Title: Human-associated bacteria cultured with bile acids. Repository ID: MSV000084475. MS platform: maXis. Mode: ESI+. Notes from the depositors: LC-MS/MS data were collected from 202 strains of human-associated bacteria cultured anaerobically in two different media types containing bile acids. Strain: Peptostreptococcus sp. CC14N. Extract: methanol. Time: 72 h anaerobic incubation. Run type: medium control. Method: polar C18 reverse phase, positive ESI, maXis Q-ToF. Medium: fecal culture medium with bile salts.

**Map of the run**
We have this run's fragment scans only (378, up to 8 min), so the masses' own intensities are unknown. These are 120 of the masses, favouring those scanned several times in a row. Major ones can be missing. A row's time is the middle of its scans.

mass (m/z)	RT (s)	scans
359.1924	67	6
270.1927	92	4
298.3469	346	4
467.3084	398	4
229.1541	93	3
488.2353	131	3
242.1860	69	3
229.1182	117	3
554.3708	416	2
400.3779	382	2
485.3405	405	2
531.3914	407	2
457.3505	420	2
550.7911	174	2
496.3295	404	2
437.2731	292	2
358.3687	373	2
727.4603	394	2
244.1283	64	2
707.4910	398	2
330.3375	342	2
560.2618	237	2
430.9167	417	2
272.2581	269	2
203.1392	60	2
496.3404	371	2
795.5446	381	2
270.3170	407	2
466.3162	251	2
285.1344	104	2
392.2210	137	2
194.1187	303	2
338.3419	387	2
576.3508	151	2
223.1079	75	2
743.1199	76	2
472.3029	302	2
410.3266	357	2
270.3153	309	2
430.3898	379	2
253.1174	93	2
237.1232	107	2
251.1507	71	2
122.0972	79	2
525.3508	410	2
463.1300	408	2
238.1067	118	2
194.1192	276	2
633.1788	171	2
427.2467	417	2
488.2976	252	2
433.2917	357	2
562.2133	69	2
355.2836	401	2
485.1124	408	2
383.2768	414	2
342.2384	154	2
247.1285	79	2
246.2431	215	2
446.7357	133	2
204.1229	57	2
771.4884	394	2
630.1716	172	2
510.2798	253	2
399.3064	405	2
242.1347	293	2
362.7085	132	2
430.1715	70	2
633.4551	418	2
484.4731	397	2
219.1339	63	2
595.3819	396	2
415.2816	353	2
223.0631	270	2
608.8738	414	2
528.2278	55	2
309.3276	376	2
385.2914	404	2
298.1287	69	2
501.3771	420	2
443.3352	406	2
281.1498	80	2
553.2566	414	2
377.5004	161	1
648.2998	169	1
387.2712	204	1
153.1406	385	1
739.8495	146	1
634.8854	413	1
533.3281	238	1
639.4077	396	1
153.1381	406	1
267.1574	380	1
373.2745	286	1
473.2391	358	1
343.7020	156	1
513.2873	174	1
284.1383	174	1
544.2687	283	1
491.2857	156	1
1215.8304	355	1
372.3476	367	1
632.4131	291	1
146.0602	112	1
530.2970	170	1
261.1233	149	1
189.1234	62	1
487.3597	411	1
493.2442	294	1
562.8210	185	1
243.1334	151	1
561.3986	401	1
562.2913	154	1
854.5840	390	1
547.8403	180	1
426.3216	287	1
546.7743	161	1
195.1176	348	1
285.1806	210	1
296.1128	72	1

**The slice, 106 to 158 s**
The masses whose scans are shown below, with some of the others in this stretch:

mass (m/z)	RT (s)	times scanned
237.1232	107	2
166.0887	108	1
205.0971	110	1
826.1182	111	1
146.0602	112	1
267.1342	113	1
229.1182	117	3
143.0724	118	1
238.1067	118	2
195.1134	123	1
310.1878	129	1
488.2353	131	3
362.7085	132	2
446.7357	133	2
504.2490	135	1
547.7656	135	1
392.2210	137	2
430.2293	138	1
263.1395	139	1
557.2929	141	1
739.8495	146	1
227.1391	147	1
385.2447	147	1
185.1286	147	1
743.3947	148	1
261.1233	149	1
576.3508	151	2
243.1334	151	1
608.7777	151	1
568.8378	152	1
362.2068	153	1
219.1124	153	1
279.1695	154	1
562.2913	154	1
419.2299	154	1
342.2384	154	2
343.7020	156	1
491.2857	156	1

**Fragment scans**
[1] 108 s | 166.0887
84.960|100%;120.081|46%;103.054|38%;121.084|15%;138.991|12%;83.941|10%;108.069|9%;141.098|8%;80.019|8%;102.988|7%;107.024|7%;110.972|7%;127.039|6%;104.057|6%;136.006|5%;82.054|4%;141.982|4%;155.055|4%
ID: Low-mass fragments fit 120.081 C8H10N+. Possible markers: 120.081 (phenylalanine immonium). Formula: undetermined. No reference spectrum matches.

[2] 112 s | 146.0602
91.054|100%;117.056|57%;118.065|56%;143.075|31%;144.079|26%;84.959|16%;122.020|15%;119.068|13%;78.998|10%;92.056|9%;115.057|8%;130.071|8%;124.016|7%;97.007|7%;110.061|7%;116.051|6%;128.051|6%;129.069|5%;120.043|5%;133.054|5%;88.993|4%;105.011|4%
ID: The ion is C9H8NO+. This scan alone may not settle the call.

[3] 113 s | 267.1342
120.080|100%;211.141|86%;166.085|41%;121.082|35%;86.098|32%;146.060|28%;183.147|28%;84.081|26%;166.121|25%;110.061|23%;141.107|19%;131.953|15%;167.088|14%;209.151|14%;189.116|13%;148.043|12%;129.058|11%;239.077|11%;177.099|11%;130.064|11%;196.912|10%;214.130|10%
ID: Best ion formula, uncertain: C13H19N2O4+.

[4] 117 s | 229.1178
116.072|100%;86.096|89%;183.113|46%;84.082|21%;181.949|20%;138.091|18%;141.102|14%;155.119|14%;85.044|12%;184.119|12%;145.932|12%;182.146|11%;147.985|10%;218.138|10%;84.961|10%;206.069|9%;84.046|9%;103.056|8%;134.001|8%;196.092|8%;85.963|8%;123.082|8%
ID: Best ion formula, uncertain: C10H17N2O4+.

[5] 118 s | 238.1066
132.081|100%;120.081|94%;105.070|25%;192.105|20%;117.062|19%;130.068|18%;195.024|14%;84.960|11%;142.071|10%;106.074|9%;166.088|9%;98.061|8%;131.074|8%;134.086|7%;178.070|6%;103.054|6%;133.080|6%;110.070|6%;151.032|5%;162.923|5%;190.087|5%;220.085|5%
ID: Tentatively 2-[(2-methoxyacetyl)amino]-3-phenylpropanoic acid, COCC(=O)NC(Cc1ccccc1)C(=O)O or a related isomer (C12H15NO4, [M+H]+). Likely class: Carboxylic acids and derivatives. This scan alone may not settle the call.
Annotated peaks: 103.054 C8H7+ | 105.070 C8H9+ | 120.081 C8H10N+ | 132.081 C9H10N+ | 190.087 C11H12NO2+ loss of CH4O2
Chance of each structure for C12H15NO4 [M+H]+: 2-[(2-methoxyacetyl)amino]-3-phenylpropanoic acid, COCC(=O)NC(Cc1ccccc1)C(=O)O: 30% | N-lactoyl-phenylalanine, CC(O)C(=O)NC(Cc1ccccc1)C(=O)O: 4% | other: 66%

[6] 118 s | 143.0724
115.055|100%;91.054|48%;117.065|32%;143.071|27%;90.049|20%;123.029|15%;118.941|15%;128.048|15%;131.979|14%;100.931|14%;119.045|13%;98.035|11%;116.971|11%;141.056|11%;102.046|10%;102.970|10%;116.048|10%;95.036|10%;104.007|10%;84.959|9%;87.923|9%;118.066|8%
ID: Low-mass fragments fit 115.055 C9H7+, 91.054 C7H7+. Possible markers: 91.054 (benzyl or tropylium). Formula: undetermined. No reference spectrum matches.

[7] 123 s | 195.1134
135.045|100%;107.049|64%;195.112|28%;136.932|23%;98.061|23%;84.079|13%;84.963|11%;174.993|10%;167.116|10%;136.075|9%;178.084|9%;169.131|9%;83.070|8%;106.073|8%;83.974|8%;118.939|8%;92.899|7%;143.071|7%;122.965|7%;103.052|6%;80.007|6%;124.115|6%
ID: Likely formula C10H14N2O2 ([M+H]+, ion C10H15N2O2+).
Annotated peaks: 98.061 C5H8NO+ loss of C5H7NO | 107.049 C7H7O+ loss of C3H8N2O | 135.045 C8H7O2+ loss of C2H8N2 | 136.075 C8H10NO+ loss of C2H5NO | 195.112 C10H15N2O2+ precursor
Chance of each structure for C10H14N2O2 [M+H]+: 4-[(2-aminoethylamino)methyl]benzoic acid, NCCNCc1ccc(C(=O)O)cc1: 29% | other: 71%

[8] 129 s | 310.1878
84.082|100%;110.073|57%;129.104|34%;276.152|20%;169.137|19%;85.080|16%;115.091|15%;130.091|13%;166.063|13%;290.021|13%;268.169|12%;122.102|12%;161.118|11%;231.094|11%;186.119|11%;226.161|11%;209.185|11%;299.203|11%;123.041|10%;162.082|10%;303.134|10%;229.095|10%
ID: Low-mass fragments fit 161.118 C8H17O3+. Formula: undetermined. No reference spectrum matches.

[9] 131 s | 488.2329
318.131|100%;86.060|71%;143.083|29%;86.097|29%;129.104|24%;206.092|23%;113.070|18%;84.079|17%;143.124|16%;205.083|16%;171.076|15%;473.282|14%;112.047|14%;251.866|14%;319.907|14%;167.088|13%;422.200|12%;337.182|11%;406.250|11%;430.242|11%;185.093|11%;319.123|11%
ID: Likely Cc1ncsc1-c1ccc(CNC(=O)C2CC(O)CN2C(=O)C(NC(=O)CN)C(C)(C)C)cc1 or a close isomer (C24H33N5O4S, [M+H]+). Likely class: Carboxylic acids and derivatives.
Annotated peaks: 86.060 C4H8NO+ | 86.097 C5H12N+ | 113.070 C5H9N2O+ | 171.076 C7H11N2O3+ | 185.093 C8H13N2O3+ | 206.092 C10H12N3O2+ | 318.131 C21H20NS+ | 319.123 C15H19N4O2S+ | 337.182 C19H29O3S+ | 422.200 C23H28N5OS+ | 430.242 C23H34N4O2S+•

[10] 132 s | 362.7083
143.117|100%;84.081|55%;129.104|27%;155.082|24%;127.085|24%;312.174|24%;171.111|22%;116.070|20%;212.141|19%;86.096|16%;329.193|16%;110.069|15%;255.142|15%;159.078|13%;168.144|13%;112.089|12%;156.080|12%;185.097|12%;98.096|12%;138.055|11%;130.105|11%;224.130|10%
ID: Low-mass fragments fit 116.070 C5H10NO2+, 98.096 C6H12N+, 86.096 C5H12N+, 84.081 C5H10N+. Possible markers: 86.096 (leucine or isoleucine immonium), 84.081 (lysine or pipecolate immonium). Formula: undetermined. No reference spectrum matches.

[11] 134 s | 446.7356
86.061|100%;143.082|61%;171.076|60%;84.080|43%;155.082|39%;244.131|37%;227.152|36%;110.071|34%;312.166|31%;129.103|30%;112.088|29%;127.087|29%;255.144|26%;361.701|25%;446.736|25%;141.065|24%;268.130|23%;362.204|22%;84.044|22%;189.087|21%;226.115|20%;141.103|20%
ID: Low-mass fragments fit 171.076 C7H11N2O3+, 143.082 C6H11N2O2+, 141.103 C7H13N2O+, 141.065 C6H9N2O2+, 129.103 C6H13N2O+, 127.087 C6H11N2O+, 110.071 C5H8N3+, 86.061 C4H8NO+, 84.080 C5H10N+, 84.044 C4H6NO+. Possible markers: 110.071 (histidine immonium), 84.080 (lysine or pipecolate immonium), 84.044 (glutamate or glutamine fragment). Formula: undetermined. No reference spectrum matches.

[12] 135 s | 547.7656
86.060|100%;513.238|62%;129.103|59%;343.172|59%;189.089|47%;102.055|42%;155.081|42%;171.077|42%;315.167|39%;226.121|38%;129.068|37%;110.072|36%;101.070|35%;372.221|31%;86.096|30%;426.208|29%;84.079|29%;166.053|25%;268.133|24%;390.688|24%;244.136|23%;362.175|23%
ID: Low-mass fragments fit 129.103 C6H13N2O+, 102.055 C4H8NO2+, 86.096 C5H12N+, 86.060 C4H8NO+. Possible markers: 86.096 (leucine or isoleucine immonium). Formula: undetermined. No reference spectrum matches.

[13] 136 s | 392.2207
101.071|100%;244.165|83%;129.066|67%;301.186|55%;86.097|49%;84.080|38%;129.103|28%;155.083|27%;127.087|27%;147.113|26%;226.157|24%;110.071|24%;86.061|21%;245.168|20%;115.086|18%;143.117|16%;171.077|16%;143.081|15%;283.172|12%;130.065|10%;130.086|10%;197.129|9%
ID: Low-mass fragments fit 147.113 C6H15N2O2+, 143.081 C6H11N2O2+, 130.065 C9H8N+, 129.103 C6H13N2O+, 129.066 C5H9N2O2+, 115.086 C5H11N2O+, 101.071 C4H9N2O+, 86.097 C5H12N+, 86.061 C4H8NO+, 84.080 C5H10N+. Possible markers: 86.097 (leucine or isoleucine immonium), 84.080 (lysine or pipecolate immonium). Ranked ion formulas (unconfirmed): C17H34N3O5S+ 0.10. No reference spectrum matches.

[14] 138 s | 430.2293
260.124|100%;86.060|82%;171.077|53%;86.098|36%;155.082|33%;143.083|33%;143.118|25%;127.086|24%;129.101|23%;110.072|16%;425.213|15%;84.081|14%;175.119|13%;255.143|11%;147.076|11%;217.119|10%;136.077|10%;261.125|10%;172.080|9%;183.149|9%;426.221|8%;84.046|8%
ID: Best ion formula, uncertain: C18H32N5O7+.
Annotated peaks: 84.081 C5H10N+ | 86.060 C4H8NO+ | 110.072 C5H8N3+ | 127.086 C6H11N2O+ | 136.077 C8H10NO+ | 143.118 C7H15N2O+ | 147.076 C5H11N2O3+ | 155.082 C7H11N2O2+ | 171.077 C7H11N2O3+ | 175.119 C6H15N4O2+ | 183.149 C10H19N2O+ | 217.119 C9H17N2O4+ | 255.143 C10H23O7+ | 260.124 C10H18N3O5+

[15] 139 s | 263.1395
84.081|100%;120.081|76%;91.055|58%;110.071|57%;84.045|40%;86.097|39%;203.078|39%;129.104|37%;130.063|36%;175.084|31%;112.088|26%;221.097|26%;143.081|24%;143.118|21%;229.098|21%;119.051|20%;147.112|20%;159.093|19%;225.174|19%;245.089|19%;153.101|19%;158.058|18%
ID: Best ion formula, uncertain: C14H19N2O3+.

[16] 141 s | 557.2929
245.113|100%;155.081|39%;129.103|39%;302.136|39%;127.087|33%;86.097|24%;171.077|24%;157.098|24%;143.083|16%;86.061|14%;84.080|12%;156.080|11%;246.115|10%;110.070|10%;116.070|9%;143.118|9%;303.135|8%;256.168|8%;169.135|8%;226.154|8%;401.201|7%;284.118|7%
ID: Likely formula C24H40N6O9 ([M+H]+, ion C24H41N6O9+).
Annotated peaks: 84.080 C5H10N+ | 86.097 C5H12N+ | 110.070 C5H8N3+ | 116.070 C5H10NO2+ | 127.087 C6H11N2O+ | 129.103 C6H13N2O+ | 143.118 C7H15N2O+ | 155.081 C7H11N2O2+ | 157.098 C7H13N2O2+ | 171.077 C7H11N2O3+ | 226.154 C11H20N3O2+ | 256.168 C17H22NO+ | 284.118 C19H14N3+ | 302.136 C12H20N3O6+
Chance of each structure for C24H40N6O9 [M+H]+: CC(C)C(NC(=O)CN)C(=O)NC(C(=O)NCC(=O)N1CCCC1C(=O)NC(CCC(=O)O)C(=O)O)C(C)C (in silico): 15% | other: 85%

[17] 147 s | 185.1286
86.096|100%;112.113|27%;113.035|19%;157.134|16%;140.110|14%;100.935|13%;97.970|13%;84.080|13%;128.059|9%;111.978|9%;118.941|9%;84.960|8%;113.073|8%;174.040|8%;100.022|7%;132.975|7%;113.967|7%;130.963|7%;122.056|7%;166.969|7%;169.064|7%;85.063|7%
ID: Best ion formula, uncertain: C9H17N2O2+. Likely class: Carboxylic acids and derivatives.
Annotated peaks: 84.080 C5H10N+ | 86.096 C5H12N+ loss of C4H5NO2 | 113.035 C4H5N2O2+ loss of C5H12 | 157.134 C8H17N2O+ loss of CO
Chance of each structure for C9H16N2O2 [M+H]+: 3-methyl-6-(2-methylpropyl)piperazine-2,5-dione, CC(C)CC1NC(=O)C(C)NC1=O: 14% | 3-[(2S)-Butan-2-yl]-6-methylpiperazine-2,5-dione, CCC(C)C1NC(=O)C(C)NC1=O: 10% | 3-butyl-5-methylpiperazine-2,6-dione, CCCCC1NC(C)C(=O)NC1=O: 3% | other: 73%

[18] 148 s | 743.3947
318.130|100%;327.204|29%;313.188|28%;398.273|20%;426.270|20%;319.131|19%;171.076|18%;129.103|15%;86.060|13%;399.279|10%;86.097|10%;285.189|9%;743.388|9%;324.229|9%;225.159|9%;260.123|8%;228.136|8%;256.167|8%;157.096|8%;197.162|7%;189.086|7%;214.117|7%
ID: Best ion formula, uncertain: C32H55N8O12+.
Annotated peaks: 86.060 C4H8NO+ | 86.097 C5H12N+ | 129.103 C6H13N2O+ | 171.076 C7H11N2O3+ | 189.086 C7H13N2O4+ | 225.159 C12H21N2O2+ | 285.189 C8H25N6O5+ | 743.388 C32H55N8O12+ precursor

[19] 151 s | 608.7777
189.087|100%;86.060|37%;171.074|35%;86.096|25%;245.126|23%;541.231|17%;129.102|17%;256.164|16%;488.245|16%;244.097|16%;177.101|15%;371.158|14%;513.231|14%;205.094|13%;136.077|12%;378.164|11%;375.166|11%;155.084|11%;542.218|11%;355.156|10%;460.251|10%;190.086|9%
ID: Low-mass fragments fit 86.096 C5H12N+, 86.060 C4H8NO+. Possible markers: 86.096 (leucine or isoleucine immonium). Formula: undetermined. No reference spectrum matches.

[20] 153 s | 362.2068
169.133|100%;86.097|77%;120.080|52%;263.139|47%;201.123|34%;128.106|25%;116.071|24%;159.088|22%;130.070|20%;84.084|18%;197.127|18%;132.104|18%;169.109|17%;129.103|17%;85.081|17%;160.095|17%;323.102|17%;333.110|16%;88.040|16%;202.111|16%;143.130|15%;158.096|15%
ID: The ion is C19H28N3O4+. This scan alone may not settle the call.
Annotated peaks: 86.097 C5H12N+ | 88.040 C3H6NO2+ | 116.071 C5H10NO2+ | 120.080 C8H10N+ | 128.106 C7H14NO+ | 158.096 C11H12N+ | 169.133 C9H17N2O+ | 201.123 C9H17N2O3+ | 202.111 C12H14N2O+• | 263.139 C14H19N2O3+ loss of C5H9NO

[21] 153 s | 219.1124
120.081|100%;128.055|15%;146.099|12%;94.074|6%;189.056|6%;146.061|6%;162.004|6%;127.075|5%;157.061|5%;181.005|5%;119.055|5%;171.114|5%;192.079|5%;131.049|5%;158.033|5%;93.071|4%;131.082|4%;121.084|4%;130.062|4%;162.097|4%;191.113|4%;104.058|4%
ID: Likely formula C12H14N2O2 ([M+H]+, ion C12H15N2O2+).
Annotated peaks: 93.071 C7H9+ | 120.081 C8H10N+ loss of C4H5NO2 | 127.075 C7H11O2+ loss of C5H4N2 | 131.049 C9H7O+ loss of C3H8N2O | 131.082 C5H11N2O2+ loss of C7H4

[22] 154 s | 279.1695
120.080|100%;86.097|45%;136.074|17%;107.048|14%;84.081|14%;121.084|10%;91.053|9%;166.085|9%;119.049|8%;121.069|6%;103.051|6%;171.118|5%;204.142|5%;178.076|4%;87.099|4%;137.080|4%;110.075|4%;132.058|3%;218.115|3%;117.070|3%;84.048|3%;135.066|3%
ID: Likely H-Ile-Phe, CCC(C)C(N)C(=O)NC(Cc1ccccc1)C(=O)O or a close isomer (C15H22N2O3, [M+H]+). Likely class: Carboxylic acids and derivatives.
Annotated peaks: 84.081 C5H10N+ | 86.097 C5H12N+ | 91.053 C7H7+ | 119.049 C8H7O+ | 120.080 C8H10N+ | 166.085 C9H12NO2+ | 171.118 C13H15+

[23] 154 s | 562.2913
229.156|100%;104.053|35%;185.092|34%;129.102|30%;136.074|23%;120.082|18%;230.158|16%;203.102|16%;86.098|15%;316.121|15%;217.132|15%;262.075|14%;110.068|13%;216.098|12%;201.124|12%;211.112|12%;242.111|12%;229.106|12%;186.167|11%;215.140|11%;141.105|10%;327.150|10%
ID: Likely formula C24H43N5O8S ([M+H]+, ion C24H44N5O8S+). This scan alone may not settle the call.
Annotated peaks: 104.053 C4H10NS+ | 129.102 C6H13N2O+ | 136.074 C6H8N4+• | 185.092 C8H13N2O3+ | 201.124 C9H17N2O3+ | 203.102 C8H15N2O4+ | 215.140 C13H17N3+• | 216.098 C8H14N3O4+ | 229.156 C11H21N2O3+ | 316.121 C14H22NO5S+

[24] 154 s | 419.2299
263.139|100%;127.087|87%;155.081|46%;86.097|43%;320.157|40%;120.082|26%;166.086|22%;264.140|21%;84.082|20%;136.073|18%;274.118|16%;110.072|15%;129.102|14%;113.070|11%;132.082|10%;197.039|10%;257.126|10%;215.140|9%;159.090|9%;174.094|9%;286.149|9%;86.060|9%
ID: Likely formula C21H30N4O5 ([M+H]+, ion C21H31N4O5+). This scan alone may not settle the call.
Annotated peaks: 84.082 C5H10N+ | 86.060 C4H8NO+ | 86.097 C5H12N+ | 110.072 C5H8N3+ | 113.070 C5H9N2O+ | 120.082 C8H10N+ | 127.087 C6H11N2O+ | 129.102 C6H13N2O+ | 155.081 C7H11N2O2+ | 166.086 C9H12NO2+ | 215.140 C10H19N2O3+ | 263.139 C14H19N2O3+ | 274.118 C14H16N3O3+
Chance of each structure for C21H30N4O5 [M+H]+: CC(C)C(N)C(=O)NCC(=O)N1CCCC1C(=O)NC(Cc1ccccc1)C(=O)O (in silico): 16% | other: 84%

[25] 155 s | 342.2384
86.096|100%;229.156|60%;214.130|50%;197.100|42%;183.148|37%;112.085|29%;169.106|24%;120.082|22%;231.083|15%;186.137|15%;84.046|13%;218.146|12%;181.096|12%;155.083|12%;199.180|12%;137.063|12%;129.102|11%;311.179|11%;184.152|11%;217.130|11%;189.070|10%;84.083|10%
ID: Likely formula C17H31N3O4 ([M+H]+, ion C17H32N3O4+).
Annotated peaks: 86.096 C5H12N+ | 120.082 C8H10N+ | 129.102 C6H13N2O+ | 183.148 C10H19N2O+ | 199.180 C11H23N2O+ | 229.156 C11H21N2O3+
Chance of each structure for C17H31N3O4 [M+H]+: diprotin A, CCC(C)C(N)C(=O)N1CCCC1C(=O)NC(C(=O)O)C(C)CC: 14% | Ile-Leu-Pro, CCC(C)C(N)C(=O)NC(CC(C)C)C(=O)N1CCCC1C(=O)O: 7% | other: 79%

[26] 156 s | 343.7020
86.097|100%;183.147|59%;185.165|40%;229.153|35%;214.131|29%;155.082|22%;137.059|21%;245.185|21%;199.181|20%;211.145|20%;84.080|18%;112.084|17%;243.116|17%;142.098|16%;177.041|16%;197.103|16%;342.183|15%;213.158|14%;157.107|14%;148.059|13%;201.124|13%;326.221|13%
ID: Low-mass fragments fit 86.097 C5H12N+, 84.080 C5H10N+. Possible markers: 86.097 (leucine or isoleucine immonium), 84.080 (lysine or pipecolate immonium). Formula: undetermined. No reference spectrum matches.

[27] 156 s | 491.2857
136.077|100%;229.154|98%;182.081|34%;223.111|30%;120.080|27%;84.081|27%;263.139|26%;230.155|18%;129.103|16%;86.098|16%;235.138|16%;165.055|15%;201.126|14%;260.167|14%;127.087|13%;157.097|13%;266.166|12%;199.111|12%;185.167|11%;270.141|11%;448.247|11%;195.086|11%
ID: Best ion formula, uncertain: C25H39N4O6+.
Annotated peaks: 84.081 C5H10N+ | 120.080 C8H10N+ | 127.087 C6H11N2O+ | 157.097 C7H13N2O2+ | 165.055 C9H9O3+ | 182.081 C9H12NO3+ | 195.086 C7H15O6+ | 199.111 C14H15O+ | 229.154 C11H21N2O3+ | 263.139 C14H19N2O3+ | 266.166 C17H20N3+ | 270.141 C21H18+• | 448.247 C23H34N3O6+ loss of C2H5N
Chance of each structure for C25H38N4O6 [M+H]+: tyrosyl-l-valyl-l-prolyl-l-leucine, CC(C)CC(NC(=O)C1CCCN1C(=O)C(NC(=O)C(N)Cc1ccc(O)cc1)C(C)C)C(=O)O: 34% | other: 66%

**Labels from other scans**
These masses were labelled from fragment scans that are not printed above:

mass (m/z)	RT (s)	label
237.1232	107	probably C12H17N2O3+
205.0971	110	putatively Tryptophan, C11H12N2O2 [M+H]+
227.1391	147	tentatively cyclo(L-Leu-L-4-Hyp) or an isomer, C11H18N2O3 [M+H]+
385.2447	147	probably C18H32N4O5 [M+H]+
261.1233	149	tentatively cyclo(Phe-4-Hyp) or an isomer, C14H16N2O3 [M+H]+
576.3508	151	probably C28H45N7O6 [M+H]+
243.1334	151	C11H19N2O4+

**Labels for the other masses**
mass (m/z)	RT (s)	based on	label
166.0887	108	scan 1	not assigned
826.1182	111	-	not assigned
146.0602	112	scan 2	probably C9H8NO+
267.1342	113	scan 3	tentatively C13H19N2O4+
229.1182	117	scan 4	tentatively C10H17N2O4+
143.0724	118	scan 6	not assigned
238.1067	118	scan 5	tentatively 2-[(2-methoxyacetyl)amino]-3-phenylpropanoic acid or an isomer, C12H15NO4 [M+H]+
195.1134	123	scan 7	probably C10H14N2O2 [M+H]+
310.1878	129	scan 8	not assigned
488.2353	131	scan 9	likely Cc1ncsc1-c1ccc(CNC(=O)C2CC(O)CN2C(=O)C(NC(=O)CN)C(C)(C)C)cc1 or an isomer, C24H33N5O4S [M+H]+
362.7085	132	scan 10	not assigned
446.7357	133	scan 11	not assigned
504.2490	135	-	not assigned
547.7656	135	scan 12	not assigned
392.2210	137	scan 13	not assigned
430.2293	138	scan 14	tentatively C18H32N5O7+
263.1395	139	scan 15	tentatively C14H19N2O3+
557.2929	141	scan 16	probably C24H40N6O9 [M+H]+
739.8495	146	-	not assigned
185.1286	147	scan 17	tentatively C9H17N2O2+
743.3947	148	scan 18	tentatively C32H55N8O12+
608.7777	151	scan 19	not assigned
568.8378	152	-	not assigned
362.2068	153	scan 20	probably C19H28N3O4+
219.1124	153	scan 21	probably C12H14N2O2 [M+H]+
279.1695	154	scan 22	likely H-Ile-Phe or an isomer, C15H22N2O3 [M+H]+
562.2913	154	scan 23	probably C24H43N5O8S [M+H]+
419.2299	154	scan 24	probably C21H30N4O5 [M+H]+
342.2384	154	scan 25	probably C17H31N3O4 [M+H]+
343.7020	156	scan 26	not assigned
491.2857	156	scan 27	tentatively C25H39N4O6+